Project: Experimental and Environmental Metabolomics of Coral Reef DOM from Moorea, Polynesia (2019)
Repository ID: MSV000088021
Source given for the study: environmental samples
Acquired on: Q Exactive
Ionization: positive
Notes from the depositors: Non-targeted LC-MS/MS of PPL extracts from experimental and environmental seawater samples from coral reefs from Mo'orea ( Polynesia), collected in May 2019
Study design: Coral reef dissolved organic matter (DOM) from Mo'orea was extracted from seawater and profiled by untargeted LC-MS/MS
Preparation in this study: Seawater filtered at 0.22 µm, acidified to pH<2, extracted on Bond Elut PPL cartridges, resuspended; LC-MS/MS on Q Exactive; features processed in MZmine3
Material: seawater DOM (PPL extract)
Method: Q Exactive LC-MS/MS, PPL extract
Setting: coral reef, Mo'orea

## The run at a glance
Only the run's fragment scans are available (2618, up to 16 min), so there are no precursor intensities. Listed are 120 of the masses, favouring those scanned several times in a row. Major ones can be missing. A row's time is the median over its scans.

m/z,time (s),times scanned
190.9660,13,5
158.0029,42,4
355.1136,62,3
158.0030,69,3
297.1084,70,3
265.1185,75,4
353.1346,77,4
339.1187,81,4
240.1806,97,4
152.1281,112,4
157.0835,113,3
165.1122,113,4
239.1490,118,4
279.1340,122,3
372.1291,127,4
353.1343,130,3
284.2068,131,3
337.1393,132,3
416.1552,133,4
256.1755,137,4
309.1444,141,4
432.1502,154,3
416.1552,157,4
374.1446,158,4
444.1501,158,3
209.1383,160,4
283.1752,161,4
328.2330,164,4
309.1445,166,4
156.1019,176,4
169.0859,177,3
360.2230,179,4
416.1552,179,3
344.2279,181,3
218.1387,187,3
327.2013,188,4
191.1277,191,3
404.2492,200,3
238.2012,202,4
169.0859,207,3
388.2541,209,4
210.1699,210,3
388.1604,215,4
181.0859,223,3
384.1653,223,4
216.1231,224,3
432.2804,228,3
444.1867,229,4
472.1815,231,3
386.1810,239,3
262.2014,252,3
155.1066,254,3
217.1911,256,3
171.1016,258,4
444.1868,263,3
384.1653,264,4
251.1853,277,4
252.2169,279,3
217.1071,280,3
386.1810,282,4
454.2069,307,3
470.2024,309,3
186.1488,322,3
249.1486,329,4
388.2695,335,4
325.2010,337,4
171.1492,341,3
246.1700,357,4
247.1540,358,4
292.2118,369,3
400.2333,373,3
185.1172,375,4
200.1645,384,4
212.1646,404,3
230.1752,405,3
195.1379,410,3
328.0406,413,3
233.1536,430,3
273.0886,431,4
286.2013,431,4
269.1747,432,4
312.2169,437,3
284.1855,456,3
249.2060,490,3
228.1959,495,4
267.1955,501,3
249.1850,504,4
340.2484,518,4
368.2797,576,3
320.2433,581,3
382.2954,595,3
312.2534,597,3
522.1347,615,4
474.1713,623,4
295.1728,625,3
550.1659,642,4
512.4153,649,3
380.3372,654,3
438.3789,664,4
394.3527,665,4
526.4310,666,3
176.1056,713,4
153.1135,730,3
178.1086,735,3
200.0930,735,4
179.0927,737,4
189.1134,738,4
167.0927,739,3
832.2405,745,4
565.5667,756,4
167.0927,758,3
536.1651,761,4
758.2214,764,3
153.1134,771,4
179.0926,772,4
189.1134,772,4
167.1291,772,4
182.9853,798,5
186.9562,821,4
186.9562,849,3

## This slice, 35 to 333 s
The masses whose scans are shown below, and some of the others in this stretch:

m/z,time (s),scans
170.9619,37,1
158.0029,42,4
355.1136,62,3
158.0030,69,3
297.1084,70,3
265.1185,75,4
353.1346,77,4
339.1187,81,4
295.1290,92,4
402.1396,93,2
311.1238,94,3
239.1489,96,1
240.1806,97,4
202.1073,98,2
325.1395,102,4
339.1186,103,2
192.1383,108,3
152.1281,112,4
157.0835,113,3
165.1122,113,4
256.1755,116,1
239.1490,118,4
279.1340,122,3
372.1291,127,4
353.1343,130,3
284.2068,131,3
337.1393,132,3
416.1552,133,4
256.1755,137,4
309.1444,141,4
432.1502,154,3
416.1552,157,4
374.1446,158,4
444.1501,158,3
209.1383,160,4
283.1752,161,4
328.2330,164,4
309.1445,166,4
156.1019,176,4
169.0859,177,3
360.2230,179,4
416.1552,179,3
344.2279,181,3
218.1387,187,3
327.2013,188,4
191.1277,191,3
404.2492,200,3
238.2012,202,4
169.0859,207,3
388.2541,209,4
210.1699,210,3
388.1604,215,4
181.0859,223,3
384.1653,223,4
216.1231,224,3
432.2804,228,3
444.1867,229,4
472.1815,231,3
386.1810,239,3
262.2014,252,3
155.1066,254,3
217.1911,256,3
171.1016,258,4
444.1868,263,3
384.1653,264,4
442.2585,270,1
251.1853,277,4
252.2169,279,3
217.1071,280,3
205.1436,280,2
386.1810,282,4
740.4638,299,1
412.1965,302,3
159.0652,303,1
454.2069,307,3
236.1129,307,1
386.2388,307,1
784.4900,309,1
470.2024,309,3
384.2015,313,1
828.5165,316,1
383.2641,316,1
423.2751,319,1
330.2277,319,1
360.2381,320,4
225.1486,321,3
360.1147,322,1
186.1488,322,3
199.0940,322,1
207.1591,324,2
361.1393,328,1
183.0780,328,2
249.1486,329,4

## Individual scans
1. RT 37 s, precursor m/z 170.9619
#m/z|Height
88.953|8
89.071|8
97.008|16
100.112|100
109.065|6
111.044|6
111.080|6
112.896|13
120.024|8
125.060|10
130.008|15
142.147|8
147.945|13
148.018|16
No confident match or formula.

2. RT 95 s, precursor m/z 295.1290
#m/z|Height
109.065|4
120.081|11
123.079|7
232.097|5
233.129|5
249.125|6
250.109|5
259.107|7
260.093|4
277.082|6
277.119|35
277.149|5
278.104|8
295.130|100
Fragments: 277.119 C14H17N2O4+, 259.107 C14H15N2O3+, 233.129 C13H17N2O2+, 232.097 C13H14NO3+, 120.081 C8H10N+, 109.065 C7H9O+. Composition C14H19N2O5+; not identified further. (p = 0.99)

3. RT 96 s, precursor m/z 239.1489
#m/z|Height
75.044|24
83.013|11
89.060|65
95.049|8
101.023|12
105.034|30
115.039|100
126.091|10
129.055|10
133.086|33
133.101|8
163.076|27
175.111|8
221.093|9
Fragment formulas: 115.039 C5H7O3+, 89.060 C4H9O2+. C10H23O6+; most likely C10H22O6 as [M+H]+. No structure assigned. (p = 0.96)

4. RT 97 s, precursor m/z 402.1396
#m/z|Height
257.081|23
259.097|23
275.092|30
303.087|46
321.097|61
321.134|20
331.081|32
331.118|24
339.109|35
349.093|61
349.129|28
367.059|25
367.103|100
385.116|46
Peaks explained: 367.103 C17H19O9+, 349.093 C17H17O8+, 321.097 C16H17O7+, 303.087 C16H15O6+. C17H24NO10+; most likely C17H20O10 as [M+NH4]+. No structure assigned. (p = 0.98)

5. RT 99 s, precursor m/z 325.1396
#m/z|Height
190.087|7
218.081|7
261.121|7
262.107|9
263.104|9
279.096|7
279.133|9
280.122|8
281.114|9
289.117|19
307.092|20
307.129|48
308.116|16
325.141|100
Peaks explained: 307.129 C15H19N2O5+, 279.133 C14H19N2O4+, 262.107 C14H16NO4+. Composition C15H21N2O6+; not identified further. (p = 0.99)

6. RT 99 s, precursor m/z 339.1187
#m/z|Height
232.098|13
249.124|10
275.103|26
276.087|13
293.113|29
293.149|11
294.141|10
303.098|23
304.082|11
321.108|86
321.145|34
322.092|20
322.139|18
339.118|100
Assigned product ions: 321.108 C15H17N2O6+, 293.113 C14H17N2O5+, 275.103 C14H15N2O4+. Composition C15H19N2O7+; not identified further. (p = 0.95)

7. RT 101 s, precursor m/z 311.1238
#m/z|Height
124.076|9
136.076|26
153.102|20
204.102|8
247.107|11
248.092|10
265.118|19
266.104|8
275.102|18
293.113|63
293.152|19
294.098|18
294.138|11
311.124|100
C14H19N2O6+; most likely C14H18N2O6 as [M+H]+. No structure assigned. (p = 0.73)

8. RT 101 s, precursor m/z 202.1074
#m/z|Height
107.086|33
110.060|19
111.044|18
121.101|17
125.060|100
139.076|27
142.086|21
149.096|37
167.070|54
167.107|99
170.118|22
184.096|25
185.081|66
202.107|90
Assigned product ions: 185.081 C9H13O4+, 167.070 C9H11O3+, 125.060 C7H9O2+, 107.086 C8H11+. Composition C9H16NO4+; not identified further. (p = 1.00)

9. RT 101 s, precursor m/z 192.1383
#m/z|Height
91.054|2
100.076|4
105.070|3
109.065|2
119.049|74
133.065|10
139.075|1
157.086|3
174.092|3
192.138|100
Assigned product ions: 133.065 C9H9O+, 119.049 C8H7O+. Composition C12H18NO+; not identified further. (p = 1.00)

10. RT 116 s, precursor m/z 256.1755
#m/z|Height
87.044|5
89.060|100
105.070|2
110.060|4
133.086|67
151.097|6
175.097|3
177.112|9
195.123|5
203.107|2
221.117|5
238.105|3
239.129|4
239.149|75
Mass differences fit NH3 to 239.149. Fragments: 239.149 C10H23O6+, 89.060 C4H9O2+. Likely pentaethylene glycol, OCCOCCOCCOCCOCCO (C10H22O6, [M+NH4]+). (p = 0.90). Likely class: Organooxygen compounds.
Candidates for C10H22O6 [M+NH4]+, with the chance of each: pentaethylene glycol, OCCOCCOCCOCCOCCO, p=90%; not listed, p=10%

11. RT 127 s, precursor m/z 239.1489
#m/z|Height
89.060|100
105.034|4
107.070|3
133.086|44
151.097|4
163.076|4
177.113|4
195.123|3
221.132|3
Appears at about the same time as scan 10, and the two masses fit one molecule, C10H22O6, as [M+NH4]+ there and [M+H]+ here. The ion is then C10H23O6+.

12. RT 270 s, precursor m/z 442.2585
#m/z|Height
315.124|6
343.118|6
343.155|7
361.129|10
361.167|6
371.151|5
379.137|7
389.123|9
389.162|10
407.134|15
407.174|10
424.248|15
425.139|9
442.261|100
Mass differences fit H2O to 424.248.

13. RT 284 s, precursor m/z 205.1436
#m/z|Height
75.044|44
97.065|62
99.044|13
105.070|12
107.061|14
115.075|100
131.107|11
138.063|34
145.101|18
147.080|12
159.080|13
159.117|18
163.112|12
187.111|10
Assigned ions: 115.075 C6H11O2+, 99.044 C5H7O2+, 97.065 C6H9O+, 75.044 C3H7O2+. C10H21O4+; most likely C10H20O4 as [M+H]+. No structure assigned. (p = 0.82)

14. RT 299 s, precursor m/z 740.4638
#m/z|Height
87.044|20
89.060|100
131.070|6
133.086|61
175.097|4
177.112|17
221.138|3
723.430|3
Assigned ions: 177.112 C8H17O4+, 133.086 C6H13O3+, 131.070 C6H11O3+, 89.060 C4H9O2+, 87.044 C4H7O2+. Likely HO-PEG16-OH, OCCOCCOCCOCCOCCOCCOCCOCCOCCOCCOCCOCCOCCOCCOCCOCCO (C32H66O17, [M+NH4]+). (p = 0.84).
Candidates for C32H66O17 [M+NH4]+, with the chance of each: HO-PEG16-OH, OCCOCCOCCOCCOCCOCCOCCOCCOCCOCCOCCOCCOCCOCCOCCOCCO, p=84%; not listed, p=16%

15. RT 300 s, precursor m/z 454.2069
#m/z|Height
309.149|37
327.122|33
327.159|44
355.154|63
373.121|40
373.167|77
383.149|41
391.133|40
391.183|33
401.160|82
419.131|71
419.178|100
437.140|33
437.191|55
Fragment formulas: 401.160 C22H25O7+, 383.149 C22H23O6+, 355.154 C21H23O5+, 327.159 C20H23O4+. Composition C22H32NO9+; not identified further. (p = 0.99)

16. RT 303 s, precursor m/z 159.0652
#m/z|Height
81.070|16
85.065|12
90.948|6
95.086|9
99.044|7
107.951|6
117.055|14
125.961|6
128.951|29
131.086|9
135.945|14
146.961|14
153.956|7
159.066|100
Mass differences fit C2H2O to 117.055, C2H4O2 to 99.044, C2H2O3 to 85.065. Peaks explained: 117.055 C5H9O3+, 99.044 C5H7O2+, 85.065 C5H9O+, 81.070 C6H9+. Tentative composition C7H11O4+. Possibly formed in the source.

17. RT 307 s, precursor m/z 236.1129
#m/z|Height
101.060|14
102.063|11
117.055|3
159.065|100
Peaks explained: 159.065 C7H11O4+, 101.060 C5H9O2+. Likely triacetin, CC(=O)OCC(COC(C)=O)OC(C)=O (C9H14O6, [M+NH4]+). (p = 0.73).
Candidates for C9H14O6 [M+NH4]+, with the chance of each: triacetin, CC(=O)OCC(COC(C)=O)OC(C)=O, p=73%; 1,1-diacetyloxypropan-2-yl acetate, CC(=O)OC(C)C(OC(C)=O)OC(C)=O, p=6%; not listed, p=21%

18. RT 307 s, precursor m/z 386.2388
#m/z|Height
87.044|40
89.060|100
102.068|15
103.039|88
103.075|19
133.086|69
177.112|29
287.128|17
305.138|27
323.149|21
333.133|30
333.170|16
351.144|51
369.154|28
Fragments: 133.086 C6H13O3+, 103.039 C4H7O3+, 89.060 C4H9O2+, 87.044 C4H7O2+. C16H36NO9+; most likely C16H32O9 as [M+NH4]+. No structure assigned. (p = 0.75)

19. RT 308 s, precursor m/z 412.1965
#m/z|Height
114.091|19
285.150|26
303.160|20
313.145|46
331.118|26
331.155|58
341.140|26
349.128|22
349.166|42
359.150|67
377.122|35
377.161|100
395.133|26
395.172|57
Assigned product ions: 349.128 C18H21O7+, 331.118 C18H19O6+, 313.145 C19H21O4+, 285.150 C18H21O3+. C20H30NO8+; most likely C20H26O8 as [M+NH4]+. No structure assigned.

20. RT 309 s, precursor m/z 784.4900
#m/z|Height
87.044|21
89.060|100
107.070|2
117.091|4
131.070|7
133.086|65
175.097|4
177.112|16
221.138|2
Fragment formulas: 133.086 C6H13O3+, 89.060 C4H9O2+. Likely HO-PEG17-OH, OCCOCCOCCOCCOCCOCCOCCOCCOCCOCCOCCOCCOCCOCCOCCOCCOCCO (C34H70O18, [M+NH4]+). (p = 0.87).
Candidates for C34H70O18 [M+NH4]+, with the chance of each: HO-PEG17-OH, OCCOCCOCCOCCOCCOCCOCCOCCOCCOCCOCCOCCOCCOCCOCCOCCOCCO, p=87%; not listed, p=13%

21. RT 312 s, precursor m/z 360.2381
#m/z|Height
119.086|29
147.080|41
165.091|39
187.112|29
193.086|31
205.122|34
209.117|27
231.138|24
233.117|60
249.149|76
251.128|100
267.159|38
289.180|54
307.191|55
Assigned product ions: 307.191 C18H27O4+, 289.180 C18H25O3+, 249.149 C15H21O3+. C18H34NO6+; most likely C18H30O6 as [M+NH4]+. No structure assigned. (p = 0.91)

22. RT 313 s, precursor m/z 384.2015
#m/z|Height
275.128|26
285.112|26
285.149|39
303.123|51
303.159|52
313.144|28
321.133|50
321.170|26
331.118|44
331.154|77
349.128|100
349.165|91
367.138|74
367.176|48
Mass differences fit H2O + NH3 to 349.165. Peaks explained: 349.165 C19H25O6+, 331.154 C19H23O5+, 303.159 C18H23O4+, 303.123 C17H19O5+. C19H30NO7+; most likely C19H26O7 as [M+NH4]+. No structure assigned. (p = 0.99)

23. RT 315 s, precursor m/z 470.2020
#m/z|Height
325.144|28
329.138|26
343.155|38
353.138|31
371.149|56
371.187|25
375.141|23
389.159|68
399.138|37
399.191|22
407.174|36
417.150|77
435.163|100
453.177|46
Assigned ions: 389.159 C21H25O7+, 371.149 C21H23O6+, 353.138 C21H21O5+, 343.155 C20H23O5+. C22H32NO10+; most likely C22H28O10 as [M+NH4]+. No structure assigned. (p = 0.94)

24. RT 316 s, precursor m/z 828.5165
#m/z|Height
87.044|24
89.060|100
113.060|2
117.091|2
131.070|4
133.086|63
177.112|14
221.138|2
Fragment formulas: 177.112 C8H17O4+, 133.086 C6H13O3+, 131.070 C6H11O3+, 89.060 C4H9O2+, 87.044 C4H7O2+. Likely OCCOCCOCCOCCOCCOCCOCCOCCOCCOCCOCCOCCOCCOCCOCCOCCOCCOCCO (C36H74O19, [M+NH4]+). (p = 0.70). Likely class: Organooxygen compounds.
Candidates for C36H74O19 [M+NH4]+, with the chance of each: OCCOCCOCCOCCOCCOCCOCCOCCOCCOCCOCCOCCOCCOCCOCCOCCOCCOCCO, p=70%; not listed, p=30%

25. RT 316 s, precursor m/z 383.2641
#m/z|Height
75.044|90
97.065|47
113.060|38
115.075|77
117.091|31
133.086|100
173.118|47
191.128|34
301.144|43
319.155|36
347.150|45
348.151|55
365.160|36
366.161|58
Fragment formulas: 133.086 C6H13O3+, 75.044 C3H7O2+. C18H39O8+; most likely C18H38O8 as [M+H]+. No structure assigned. (p = 0.86)

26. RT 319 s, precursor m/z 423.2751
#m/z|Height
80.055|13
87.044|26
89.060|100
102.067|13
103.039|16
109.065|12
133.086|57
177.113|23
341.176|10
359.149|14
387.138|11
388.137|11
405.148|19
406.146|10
Small ions: 133.086 C6H13O3+, 109.065 C7H9O+, 103.039 C4H7O3+, 89.060 C4H9O2+, 87.044 C4H7O2+. Possible markers: 133.086 (polyethylene glycol unit), 89.060 (polyethylene glycol unit).

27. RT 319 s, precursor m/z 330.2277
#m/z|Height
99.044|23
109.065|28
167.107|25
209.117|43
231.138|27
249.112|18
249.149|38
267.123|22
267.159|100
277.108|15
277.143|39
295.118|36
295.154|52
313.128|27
Peaks explained: 267.159 C15H23O4+, 249.149 C15H21O3+, 231.138 C15H19O2+, 167.107 C10H15O2+, 109.065 C7H9O+, 99.044 C5H7O2+. Tentatively Arteether, CCOC1OC2OC3(C)CCC4C(C)CCC(C1C)C24OO3 or a related isomer (C17H28O5, [M+NH4]+). (p = 0.60).
Candidates for C17H28O5 [M+NH4]+, with the chance of each: Arteether, CCOC1OC2OC3(C)CCC4C(C)CCC(C1C)C24OO3, p=20%; not listed, p=80%

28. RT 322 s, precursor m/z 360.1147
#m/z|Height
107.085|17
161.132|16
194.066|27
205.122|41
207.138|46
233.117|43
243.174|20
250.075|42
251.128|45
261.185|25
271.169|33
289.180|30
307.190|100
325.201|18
Reads as calcium adduct ion (CaC14H26NO5S+). (p = 0.56)

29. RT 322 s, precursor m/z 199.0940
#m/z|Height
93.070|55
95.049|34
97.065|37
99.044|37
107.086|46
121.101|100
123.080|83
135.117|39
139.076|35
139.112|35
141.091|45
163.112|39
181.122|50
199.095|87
Fragments: 141.091 C8H13O2+, 123.080 C8H11O+, 107.086 C8H11+, 99.044 C5H7O2+, 97.065 C6H9O+, 93.070 C7H9+. Tentative composition C8H16NaO4+. (p = 0.75)

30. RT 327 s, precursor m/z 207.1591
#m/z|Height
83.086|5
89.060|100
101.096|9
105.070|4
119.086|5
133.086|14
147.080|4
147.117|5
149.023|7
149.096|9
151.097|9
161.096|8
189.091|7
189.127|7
Assigned ions: 133.086 C6H13O3+, 101.096 C6H13O+, 89.060 C4H9O2+. Likely Triethylene glycol monobutyl ether, CCCCOCCOCCOCCO or a close isomer (C10H22O4, [M+H]+). (p = 0.73).
Candidates for C10H22O4 [M+H]+, with the chance of each: Triethylene glycol monobutyl ether, CCCCOCCOCCOCCO, p=18%; not listed, p=82%

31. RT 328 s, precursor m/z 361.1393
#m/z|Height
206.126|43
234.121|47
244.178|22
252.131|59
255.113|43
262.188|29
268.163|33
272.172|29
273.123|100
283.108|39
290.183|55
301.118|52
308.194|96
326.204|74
Mass differences fit C2H4O2 to 301.118. Composition C18H21N2O6+; not identified further. This scan alone may not settle the call.

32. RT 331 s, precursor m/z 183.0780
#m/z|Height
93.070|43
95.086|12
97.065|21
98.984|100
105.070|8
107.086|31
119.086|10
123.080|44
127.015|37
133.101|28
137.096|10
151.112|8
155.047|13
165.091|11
Mass differences fit C2H4 to 155.047, C4H8 to 127.015. Fragments: 127.015 C2H8O4P+, 98.984 H4O4P+, 97.065 C6H9O+. Likely Triethyl phosphate, CCOP(=O)(OCC)OCC or a close isomer (C6H15O4P, [M+H]+). Some main peaks are unassigned, so the spectrum may be mixed.

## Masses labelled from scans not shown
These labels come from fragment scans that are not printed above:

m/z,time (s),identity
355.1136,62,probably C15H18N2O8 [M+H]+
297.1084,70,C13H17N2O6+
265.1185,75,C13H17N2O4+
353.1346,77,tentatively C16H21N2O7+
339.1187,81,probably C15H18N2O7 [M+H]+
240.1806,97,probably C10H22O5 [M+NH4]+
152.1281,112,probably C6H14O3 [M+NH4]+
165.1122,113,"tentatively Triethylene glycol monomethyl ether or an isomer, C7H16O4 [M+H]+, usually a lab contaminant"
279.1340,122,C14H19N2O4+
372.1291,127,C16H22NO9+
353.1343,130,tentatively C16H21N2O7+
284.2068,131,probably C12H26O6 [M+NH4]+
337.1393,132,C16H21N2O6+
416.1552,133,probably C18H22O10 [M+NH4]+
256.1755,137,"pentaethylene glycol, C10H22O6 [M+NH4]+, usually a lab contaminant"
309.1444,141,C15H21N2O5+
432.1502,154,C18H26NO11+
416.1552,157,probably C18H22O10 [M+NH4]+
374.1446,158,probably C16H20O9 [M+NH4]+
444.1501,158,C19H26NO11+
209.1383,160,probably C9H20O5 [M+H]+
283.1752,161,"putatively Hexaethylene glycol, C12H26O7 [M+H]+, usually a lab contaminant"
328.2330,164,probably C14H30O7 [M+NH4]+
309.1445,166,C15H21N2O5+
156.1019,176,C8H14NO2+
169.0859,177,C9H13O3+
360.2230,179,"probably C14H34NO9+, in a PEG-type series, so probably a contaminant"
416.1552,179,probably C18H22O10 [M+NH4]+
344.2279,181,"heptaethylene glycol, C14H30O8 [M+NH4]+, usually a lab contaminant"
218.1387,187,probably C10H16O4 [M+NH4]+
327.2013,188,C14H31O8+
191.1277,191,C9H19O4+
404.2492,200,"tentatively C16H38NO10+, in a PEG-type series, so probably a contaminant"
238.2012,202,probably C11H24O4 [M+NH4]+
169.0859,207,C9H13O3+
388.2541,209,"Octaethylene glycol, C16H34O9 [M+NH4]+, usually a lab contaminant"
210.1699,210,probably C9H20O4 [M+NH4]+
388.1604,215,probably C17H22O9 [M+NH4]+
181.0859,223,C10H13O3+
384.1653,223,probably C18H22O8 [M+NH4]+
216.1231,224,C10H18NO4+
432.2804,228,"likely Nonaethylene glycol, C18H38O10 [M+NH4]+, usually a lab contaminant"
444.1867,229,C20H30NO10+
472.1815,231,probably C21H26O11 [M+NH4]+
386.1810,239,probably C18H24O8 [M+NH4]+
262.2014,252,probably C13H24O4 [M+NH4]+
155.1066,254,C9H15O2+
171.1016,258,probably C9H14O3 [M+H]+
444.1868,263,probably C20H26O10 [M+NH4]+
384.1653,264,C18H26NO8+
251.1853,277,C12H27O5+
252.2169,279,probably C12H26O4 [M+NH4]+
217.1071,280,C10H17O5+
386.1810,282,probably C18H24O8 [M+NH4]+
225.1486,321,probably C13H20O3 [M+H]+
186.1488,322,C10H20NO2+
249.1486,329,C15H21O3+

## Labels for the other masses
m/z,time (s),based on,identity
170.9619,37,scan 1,unknown
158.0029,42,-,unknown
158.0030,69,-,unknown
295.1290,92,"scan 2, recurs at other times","C14H19N2O5+ (perhaps background, or a peak's tail)"
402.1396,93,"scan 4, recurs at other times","probably C17H20O10 [M+NH4]+ (perhaps background, or a peak's tail)"
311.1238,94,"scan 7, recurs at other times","probably C14H18N2O6 [M+H]+ (perhaps background, or a peak's tail)"
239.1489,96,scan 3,probably C10H22O6 [M+H]+
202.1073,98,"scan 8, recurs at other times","C9H16NO4+ (perhaps background, or a peak's tail)"
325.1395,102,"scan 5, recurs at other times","C15H21N2O6+ (perhaps background, or a peak's tail)"
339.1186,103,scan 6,C15H19N2O7+
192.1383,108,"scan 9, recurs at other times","C12H18NO+ (perhaps background, or a peak's tail)"
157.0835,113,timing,probably [M+Na]+ of the molecule that gives 152.1281 (C6H14O3)
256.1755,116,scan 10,"likely pentaethylene glycol, C10H22O6 [M+NH4]+, usually a lab contaminant"
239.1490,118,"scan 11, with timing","probably [M+H]+ of the molecule that gives 256.1755 (likely pentaethylene glycol), usually a lab contaminant"
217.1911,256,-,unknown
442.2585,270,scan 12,unknown
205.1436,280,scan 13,probably C10H20O4 [M+H]+
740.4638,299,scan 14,"likely HO-PEG16-OH, C32H66O17 [M+NH4]+, usually a lab contaminant"
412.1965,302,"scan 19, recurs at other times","probably C20H26O8 [M+NH4]+ (perhaps background, or a peak's tail)"
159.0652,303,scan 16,tentatively C7H11O4+
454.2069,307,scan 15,C22H32NO9+
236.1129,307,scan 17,"likely triacetin, C9H14O6 [M+NH4]+"
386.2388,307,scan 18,probably C16H32O9 [M+NH4]+
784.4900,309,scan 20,"likely HO-PEG17-OH, C34H70O18 [M+NH4]+, usually a lab contaminant"
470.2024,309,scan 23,probably C22H28O10 [M+NH4]+
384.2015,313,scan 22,probably C19H26O7 [M+NH4]+
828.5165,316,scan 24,"likely OCCOCCOCCOCCOCCOCCOCCOCCOCCOCCOCCOCCOCCOCCOCCOCCOCCOCCO, C36H74O19 [M+NH4]+, usually a lab contaminant"
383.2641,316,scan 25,probably C18H38O8 [M+H]+
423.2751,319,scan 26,unknown
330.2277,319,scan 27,"tentatively Arteether or an isomer, C17H28O5 [M+NH4]+"
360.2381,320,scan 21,probably C18H30O6 [M+NH4]+
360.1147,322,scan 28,probably a calcium adduct ion
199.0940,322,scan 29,tentatively C8H16NaO4+
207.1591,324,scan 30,"likely Triethylene glycol monobutyl ether or an isomer, C10H22O4 [M+H]+, usually a lab contaminant"
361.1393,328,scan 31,probably C18H21N2O6+
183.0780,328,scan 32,"likely Triethyl phosphate or an isomer, C6H15O4P [M+H]+ (the spectrum may be mixed), usually a lab contaminant"

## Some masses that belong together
- At 112 s, 2 masses probably come from one molecule, C6H14O3: 152.1281 [M+NH4]+ and 157.0835 [M+Na]+.
- At 116 s, 2 masses probably come from one molecule, likely pentaethylene glycol (C10H22O6), usually a lab contaminant: 256.1755 [M+NH4]+ and 239.1490 [M+H]+.